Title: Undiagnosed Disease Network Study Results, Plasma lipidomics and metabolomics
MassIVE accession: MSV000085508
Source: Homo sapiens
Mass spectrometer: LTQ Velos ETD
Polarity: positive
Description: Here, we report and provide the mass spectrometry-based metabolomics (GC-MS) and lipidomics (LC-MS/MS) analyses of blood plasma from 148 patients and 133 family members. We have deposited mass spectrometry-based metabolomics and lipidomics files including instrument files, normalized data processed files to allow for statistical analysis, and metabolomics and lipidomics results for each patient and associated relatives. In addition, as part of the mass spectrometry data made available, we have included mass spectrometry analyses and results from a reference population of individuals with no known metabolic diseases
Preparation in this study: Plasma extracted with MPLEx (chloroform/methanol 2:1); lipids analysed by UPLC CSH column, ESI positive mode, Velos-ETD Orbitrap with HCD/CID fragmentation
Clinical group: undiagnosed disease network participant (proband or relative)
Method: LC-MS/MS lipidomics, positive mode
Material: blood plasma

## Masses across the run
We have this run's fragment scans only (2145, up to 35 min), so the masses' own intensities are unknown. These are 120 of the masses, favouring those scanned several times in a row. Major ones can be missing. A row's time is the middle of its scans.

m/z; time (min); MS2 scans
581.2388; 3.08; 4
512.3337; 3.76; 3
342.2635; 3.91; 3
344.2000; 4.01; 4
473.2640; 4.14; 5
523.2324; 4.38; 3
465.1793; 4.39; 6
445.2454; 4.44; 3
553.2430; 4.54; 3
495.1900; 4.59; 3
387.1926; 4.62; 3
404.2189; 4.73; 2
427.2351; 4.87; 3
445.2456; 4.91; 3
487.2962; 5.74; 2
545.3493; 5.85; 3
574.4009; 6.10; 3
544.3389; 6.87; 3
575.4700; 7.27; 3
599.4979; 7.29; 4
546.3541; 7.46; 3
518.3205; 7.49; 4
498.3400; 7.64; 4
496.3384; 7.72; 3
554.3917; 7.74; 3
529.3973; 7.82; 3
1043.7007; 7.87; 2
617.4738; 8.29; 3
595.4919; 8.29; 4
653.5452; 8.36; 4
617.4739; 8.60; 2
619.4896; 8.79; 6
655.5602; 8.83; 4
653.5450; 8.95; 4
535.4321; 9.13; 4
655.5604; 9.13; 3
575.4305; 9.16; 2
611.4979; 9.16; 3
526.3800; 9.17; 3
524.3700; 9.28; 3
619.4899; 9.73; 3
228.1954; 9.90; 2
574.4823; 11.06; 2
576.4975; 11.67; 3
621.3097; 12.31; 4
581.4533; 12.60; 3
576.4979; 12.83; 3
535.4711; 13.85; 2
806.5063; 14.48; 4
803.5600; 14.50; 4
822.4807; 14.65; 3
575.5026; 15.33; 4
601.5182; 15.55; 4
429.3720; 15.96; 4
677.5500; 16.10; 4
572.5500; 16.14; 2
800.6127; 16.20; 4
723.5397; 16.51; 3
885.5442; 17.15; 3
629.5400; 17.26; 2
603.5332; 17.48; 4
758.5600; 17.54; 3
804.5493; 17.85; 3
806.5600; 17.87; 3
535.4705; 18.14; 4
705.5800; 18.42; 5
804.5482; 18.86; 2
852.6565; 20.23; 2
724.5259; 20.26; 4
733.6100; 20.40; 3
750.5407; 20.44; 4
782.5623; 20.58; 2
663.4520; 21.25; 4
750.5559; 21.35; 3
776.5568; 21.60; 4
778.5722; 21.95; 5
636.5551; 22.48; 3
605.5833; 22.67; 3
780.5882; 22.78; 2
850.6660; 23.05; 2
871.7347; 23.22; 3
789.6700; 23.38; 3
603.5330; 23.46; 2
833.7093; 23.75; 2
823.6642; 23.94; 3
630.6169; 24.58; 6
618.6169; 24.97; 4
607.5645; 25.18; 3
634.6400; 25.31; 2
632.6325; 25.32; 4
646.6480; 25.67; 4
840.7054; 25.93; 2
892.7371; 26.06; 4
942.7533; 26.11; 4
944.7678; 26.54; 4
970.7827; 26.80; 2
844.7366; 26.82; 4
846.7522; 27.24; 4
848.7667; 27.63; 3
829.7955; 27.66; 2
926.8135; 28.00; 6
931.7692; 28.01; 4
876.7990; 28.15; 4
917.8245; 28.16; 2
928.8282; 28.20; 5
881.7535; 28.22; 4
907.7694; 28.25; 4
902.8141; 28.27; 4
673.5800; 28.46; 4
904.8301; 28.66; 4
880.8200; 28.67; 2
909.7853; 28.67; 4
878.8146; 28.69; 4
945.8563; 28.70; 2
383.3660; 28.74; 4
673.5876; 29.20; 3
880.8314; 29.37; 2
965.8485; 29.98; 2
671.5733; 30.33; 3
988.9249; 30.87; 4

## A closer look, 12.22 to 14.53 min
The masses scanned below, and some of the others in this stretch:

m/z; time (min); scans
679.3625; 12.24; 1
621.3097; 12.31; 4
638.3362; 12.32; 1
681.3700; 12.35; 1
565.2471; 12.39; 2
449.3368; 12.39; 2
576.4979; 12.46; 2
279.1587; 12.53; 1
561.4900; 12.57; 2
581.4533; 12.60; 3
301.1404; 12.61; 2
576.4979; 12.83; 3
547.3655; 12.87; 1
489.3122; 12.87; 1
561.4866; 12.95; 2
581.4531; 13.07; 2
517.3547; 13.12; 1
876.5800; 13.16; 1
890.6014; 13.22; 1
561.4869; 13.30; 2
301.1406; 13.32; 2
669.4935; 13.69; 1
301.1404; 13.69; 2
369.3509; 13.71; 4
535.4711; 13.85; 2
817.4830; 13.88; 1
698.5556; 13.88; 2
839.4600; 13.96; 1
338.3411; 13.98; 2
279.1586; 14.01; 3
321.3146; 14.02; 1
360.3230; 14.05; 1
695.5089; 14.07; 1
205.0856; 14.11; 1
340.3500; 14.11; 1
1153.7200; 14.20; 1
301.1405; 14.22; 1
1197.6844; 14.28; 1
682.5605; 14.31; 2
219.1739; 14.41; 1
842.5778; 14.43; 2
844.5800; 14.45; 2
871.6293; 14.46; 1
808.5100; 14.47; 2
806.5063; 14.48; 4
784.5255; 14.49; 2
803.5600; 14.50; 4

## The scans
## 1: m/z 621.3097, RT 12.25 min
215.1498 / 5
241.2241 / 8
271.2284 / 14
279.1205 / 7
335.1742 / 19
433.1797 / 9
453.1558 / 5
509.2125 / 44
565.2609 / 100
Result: Composition C33H51O7P2+; not identified further. This scan alone may not settle the call.

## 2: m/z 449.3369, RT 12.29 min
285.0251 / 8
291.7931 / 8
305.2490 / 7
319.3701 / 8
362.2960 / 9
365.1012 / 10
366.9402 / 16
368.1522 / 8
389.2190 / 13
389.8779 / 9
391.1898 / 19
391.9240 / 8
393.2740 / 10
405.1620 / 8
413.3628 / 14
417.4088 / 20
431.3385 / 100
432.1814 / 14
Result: Best ion formula, uncertain: C26H45N2O4+. This scan alone may not settle the call. Much of the strong signal is not assigned to this ion.

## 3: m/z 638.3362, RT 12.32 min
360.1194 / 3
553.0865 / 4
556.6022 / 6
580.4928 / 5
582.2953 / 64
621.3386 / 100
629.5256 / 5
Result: Best ion formula, uncertain: C33H54NO7P2+. This ion alone may not settle the call.

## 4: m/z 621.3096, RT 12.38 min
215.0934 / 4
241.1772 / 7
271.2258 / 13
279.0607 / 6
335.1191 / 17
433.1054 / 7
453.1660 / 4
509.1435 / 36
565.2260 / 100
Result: Composition C33H51O7P2+; not identified further. This scan alone may not settle the call. Much of the strong signal is not assigned to this ion.

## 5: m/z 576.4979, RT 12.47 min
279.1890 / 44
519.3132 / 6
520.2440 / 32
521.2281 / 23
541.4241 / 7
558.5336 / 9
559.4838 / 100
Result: Best ion formula, uncertain: C36H66NO4+. This scan alone may not settle the call. Much of the strong signal is not assigned to this ion.

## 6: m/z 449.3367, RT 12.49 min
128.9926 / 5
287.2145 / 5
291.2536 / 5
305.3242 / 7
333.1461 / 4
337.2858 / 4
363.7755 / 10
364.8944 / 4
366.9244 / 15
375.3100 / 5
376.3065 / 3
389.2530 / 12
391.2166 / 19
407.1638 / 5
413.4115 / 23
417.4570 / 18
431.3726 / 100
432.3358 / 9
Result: Best ion formula, uncertain: C26H45N2O4+. This scan alone may not settle the call. Much of the strong signal is not assigned to this ion.

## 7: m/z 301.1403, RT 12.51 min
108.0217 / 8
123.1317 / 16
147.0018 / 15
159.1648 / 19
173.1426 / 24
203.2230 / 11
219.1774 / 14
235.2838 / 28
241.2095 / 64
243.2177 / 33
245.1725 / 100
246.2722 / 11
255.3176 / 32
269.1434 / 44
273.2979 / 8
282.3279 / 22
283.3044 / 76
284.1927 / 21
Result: Composition C16H22NaO4+; not identified further. This ion alone may not settle the call. Much of the strong signal is not assigned to this ion.

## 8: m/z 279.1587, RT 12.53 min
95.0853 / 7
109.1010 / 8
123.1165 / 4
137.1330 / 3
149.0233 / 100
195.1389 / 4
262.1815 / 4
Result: Assigned product ions: 149.0233 C8H5O3+, 109.1010 C8H13+. [M+H]+ of C16H22O4; a weak lead is Dibutyl phthalate, CCCCOC(=O)c1ccccc1C(=O)OCCCC or something close to it. Class: Benzene and substituted derivatives.

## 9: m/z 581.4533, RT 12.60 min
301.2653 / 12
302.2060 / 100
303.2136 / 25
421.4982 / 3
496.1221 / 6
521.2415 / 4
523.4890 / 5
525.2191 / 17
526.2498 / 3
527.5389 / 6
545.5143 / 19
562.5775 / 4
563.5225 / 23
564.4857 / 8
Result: Best ion formula, uncertain: C36H62NaO4+. This ion alone may not settle the call.

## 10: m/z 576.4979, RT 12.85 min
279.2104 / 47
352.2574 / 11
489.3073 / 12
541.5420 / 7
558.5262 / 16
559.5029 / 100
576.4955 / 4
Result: Best ion formula, uncertain: C36H66NO4+. This scan alone may not settle the call. Much of the strong signal is not assigned to this ion.

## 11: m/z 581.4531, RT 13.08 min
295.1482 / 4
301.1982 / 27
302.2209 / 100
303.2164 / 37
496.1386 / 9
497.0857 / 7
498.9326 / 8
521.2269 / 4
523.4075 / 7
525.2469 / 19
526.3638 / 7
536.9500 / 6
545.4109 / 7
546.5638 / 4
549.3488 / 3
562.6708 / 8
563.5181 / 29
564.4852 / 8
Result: Composition C36H62NaO4+; not identified further. This ion alone may not settle the call.

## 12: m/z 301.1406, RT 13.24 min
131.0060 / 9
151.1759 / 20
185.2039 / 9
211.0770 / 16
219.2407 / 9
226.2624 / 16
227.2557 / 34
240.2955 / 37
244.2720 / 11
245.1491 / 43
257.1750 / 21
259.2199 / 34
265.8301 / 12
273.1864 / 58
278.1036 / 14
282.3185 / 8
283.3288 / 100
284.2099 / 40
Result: Composition C16H22NaO4+; not identified further. This ion alone may not settle the call. Much of the strong signal is not assigned to this ion.

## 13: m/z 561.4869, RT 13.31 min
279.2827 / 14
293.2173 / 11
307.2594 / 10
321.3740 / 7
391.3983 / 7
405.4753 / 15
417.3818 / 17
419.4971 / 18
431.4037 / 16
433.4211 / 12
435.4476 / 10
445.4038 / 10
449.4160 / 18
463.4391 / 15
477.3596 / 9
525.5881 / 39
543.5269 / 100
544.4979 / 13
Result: Composition C36H65O4+; not identified further. This scan alone may not settle the call. Much of the strong signal is not assigned to this ion.

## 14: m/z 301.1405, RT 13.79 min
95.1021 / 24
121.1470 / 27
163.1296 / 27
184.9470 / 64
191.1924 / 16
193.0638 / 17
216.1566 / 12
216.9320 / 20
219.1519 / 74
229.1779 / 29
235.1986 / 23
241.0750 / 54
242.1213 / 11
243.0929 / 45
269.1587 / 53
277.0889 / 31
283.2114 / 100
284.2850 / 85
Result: Composition C16H22NaO4+; not identified further. This ion alone may not settle the call. Much of the strong signal is not assigned to this ion.

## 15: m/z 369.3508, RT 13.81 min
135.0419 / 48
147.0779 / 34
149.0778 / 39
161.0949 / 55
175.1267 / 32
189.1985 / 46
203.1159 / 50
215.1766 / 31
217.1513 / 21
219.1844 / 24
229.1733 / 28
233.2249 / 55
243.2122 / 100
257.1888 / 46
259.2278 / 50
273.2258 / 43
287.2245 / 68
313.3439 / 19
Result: Composition C27H45+; not identified further. This scan alone may not settle the call. Much of the strong signal is not assigned to this ion.

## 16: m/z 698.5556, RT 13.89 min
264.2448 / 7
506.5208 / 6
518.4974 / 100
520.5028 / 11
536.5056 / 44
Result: Losses from the precursor: C6H10O5 to 536.5056. Composition C40H76NO8+; not identified further. This scan alone may not settle the call.

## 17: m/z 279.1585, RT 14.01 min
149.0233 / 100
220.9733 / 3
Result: C16H23O4+; most likely C16H22O4 as [M+H]+. No structure assigned. Class: Benzene and substituted derivatives.

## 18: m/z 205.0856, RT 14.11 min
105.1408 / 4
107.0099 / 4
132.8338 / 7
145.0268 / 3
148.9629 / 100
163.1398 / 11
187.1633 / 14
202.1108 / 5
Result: Composition C12H13O3+; not identified further. This scan alone may not settle the call. Much of the strong signal is not assigned to this ion.

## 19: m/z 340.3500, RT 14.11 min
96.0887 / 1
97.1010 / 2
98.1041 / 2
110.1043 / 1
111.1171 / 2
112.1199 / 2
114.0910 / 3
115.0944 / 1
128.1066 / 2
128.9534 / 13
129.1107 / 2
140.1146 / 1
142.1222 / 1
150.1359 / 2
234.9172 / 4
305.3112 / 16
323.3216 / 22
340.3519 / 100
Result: Low-mass fragments fit 128.1066 C7H14NO+, 114.0910 C6H12NO+, 111.1171 C8H15+, 97.1010 C7H13+. Formula: undetermined. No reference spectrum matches.

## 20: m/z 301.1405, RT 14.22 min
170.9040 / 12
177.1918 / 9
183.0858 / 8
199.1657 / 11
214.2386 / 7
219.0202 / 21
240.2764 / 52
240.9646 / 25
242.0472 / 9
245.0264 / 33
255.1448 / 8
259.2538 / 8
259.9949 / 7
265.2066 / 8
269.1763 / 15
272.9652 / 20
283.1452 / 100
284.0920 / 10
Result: Best ion formula, uncertain: C16H22NaO4+. This scan alone may not settle the call. Much of the strong signal is not assigned to this ion.

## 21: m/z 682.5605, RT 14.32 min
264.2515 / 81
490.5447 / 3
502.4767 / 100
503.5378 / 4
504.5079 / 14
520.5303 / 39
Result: Composition C40H76NO7+; not identified further. This scan alone may not settle the call.

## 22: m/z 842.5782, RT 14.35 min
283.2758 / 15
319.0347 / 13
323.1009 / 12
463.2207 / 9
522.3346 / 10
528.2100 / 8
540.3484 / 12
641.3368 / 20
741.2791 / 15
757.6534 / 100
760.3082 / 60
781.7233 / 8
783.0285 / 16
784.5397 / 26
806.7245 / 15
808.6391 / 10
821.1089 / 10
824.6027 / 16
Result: Best ion formula, uncertain: C50H76N5O6+. This ion alone may not settle the call. Much of the strong signal is not assigned to this ion.

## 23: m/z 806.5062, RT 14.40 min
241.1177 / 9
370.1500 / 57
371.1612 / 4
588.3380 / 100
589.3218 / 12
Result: C48H69N3NaO6+; most likely C48H69N3O6 as [M+Na]+. No structure assigned. This scan alone may not settle the call.

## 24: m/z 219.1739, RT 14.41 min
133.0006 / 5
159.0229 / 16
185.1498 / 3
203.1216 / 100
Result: Best ion formula, uncertain: C15H23O+. This scan alone may not settle the call. Much of the strong signal is not assigned to this ion.

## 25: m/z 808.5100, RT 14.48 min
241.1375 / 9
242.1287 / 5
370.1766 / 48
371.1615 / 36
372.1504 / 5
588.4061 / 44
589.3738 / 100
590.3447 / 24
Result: Best ion formula, uncertain: C48H69N3NaO6+. The selected precursor is its M+2 isotope peak.

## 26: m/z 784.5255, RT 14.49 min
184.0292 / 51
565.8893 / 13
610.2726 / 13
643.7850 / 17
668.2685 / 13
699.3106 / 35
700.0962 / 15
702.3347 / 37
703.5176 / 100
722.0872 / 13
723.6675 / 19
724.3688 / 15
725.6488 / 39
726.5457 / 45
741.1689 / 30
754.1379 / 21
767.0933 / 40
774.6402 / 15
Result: Elutes with scan 23, and the two masses fit one molecule, C48H69N3O6, as [M+Na]+ there and [M+H]+ here. Without that clue: Best ion formula, uncertain: C46H75NO7P+. This scan alone may not settle the call. Much of the strong signal is not assigned to this ion.

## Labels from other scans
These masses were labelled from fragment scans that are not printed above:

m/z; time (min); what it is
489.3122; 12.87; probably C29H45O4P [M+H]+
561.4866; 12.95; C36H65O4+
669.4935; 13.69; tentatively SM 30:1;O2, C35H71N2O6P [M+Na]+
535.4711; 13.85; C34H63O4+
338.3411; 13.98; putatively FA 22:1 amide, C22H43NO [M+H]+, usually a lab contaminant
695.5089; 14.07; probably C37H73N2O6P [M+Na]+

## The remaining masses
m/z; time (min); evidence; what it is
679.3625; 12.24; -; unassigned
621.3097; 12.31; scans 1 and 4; probably C33H51O7P2+
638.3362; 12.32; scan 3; tentatively C33H54NO7P2+
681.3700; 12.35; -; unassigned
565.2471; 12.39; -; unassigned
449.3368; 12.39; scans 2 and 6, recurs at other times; tentatively C26H45N2O4+ (the spectrum may be mixed) (perhaps background, or a peak's tail)
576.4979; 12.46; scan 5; tentatively C36H66NO4+ (the spectrum may be mixed)
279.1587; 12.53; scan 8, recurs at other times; tentatively Dibutyl phthalate or an isomer, C16H22O4 [M+H]+, usually a lab contaminant (perhaps background, or a peak's tail)
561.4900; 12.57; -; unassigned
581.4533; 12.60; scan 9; tentatively C36H62NaO4+
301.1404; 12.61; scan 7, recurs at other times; probably C16H22NaO4+ (the spectrum may be mixed) (perhaps background, or a peak's tail)
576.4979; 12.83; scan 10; tentatively C36H66NO4+ (the spectrum may be mixed)
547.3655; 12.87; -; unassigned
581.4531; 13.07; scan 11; probably C36H62NaO4+
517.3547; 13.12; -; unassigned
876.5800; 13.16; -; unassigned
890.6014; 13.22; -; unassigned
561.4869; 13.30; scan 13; probably C36H65O4+ (the spectrum may be mixed)
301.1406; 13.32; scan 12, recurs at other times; probably C16H22NaO4+ (the spectrum may be mixed) (perhaps background, or a peak's tail)
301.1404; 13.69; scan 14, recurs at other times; probably C16H22NaO4+ (the spectrum may be mixed) (perhaps background, or a peak's tail)
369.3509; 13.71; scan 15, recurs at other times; probably C27H45+ (the spectrum may be mixed) (perhaps background, or a peak's tail)
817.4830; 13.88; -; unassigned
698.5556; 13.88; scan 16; probably C40H76NO8+
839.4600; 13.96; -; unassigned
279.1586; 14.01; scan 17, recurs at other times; probably C16H22O4 [M+H]+ (perhaps background, or a peak's tail)
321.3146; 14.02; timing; probably [M+H-NH3]+ of the molecule that gives 338.3411 (putatively FA 22:1 amide), usually a lab contaminant
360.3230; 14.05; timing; probably [M+Na]+ of the molecule that gives 338.3411 (putatively FA 22:1 amide), usually a lab contaminant
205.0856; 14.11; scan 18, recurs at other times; probably C12H13O3+ (the spectrum may be mixed) (perhaps background, or a peak's tail)
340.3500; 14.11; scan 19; unassigned
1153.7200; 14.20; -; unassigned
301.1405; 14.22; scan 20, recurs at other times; tentatively C16H22NaO4+ (the spectrum may be mixed) (perhaps background, or a peak's tail)
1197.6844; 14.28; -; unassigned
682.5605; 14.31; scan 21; probably C40H76NO7+
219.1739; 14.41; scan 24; tentatively C15H23O+ (the spectrum may be mixed)
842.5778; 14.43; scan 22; tentatively C50H76N5O6+ (the spectrum may be mixed)
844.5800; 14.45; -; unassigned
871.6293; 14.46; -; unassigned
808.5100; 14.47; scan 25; perhaps an isotope peak of C48H69N3NaO6+
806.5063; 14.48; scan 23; probably C48H69N3O6 [M+Na]+
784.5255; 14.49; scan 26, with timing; tentatively C46H75NO7P+ (the spectrum may be mixed), though it may just be [M+H]+ of the molecule that gives 806.5063 (C48H69N3O6)
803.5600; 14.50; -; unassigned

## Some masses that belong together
- At 13.98 min, 3 masses probably come from one molecule, putatively FA 22:1 amide (C22H43NO), usually a lab contaminant: 338.3411 [M+H]+, 360.3230 [M+Na]+ and 321.3146 [M+H-NH3]+.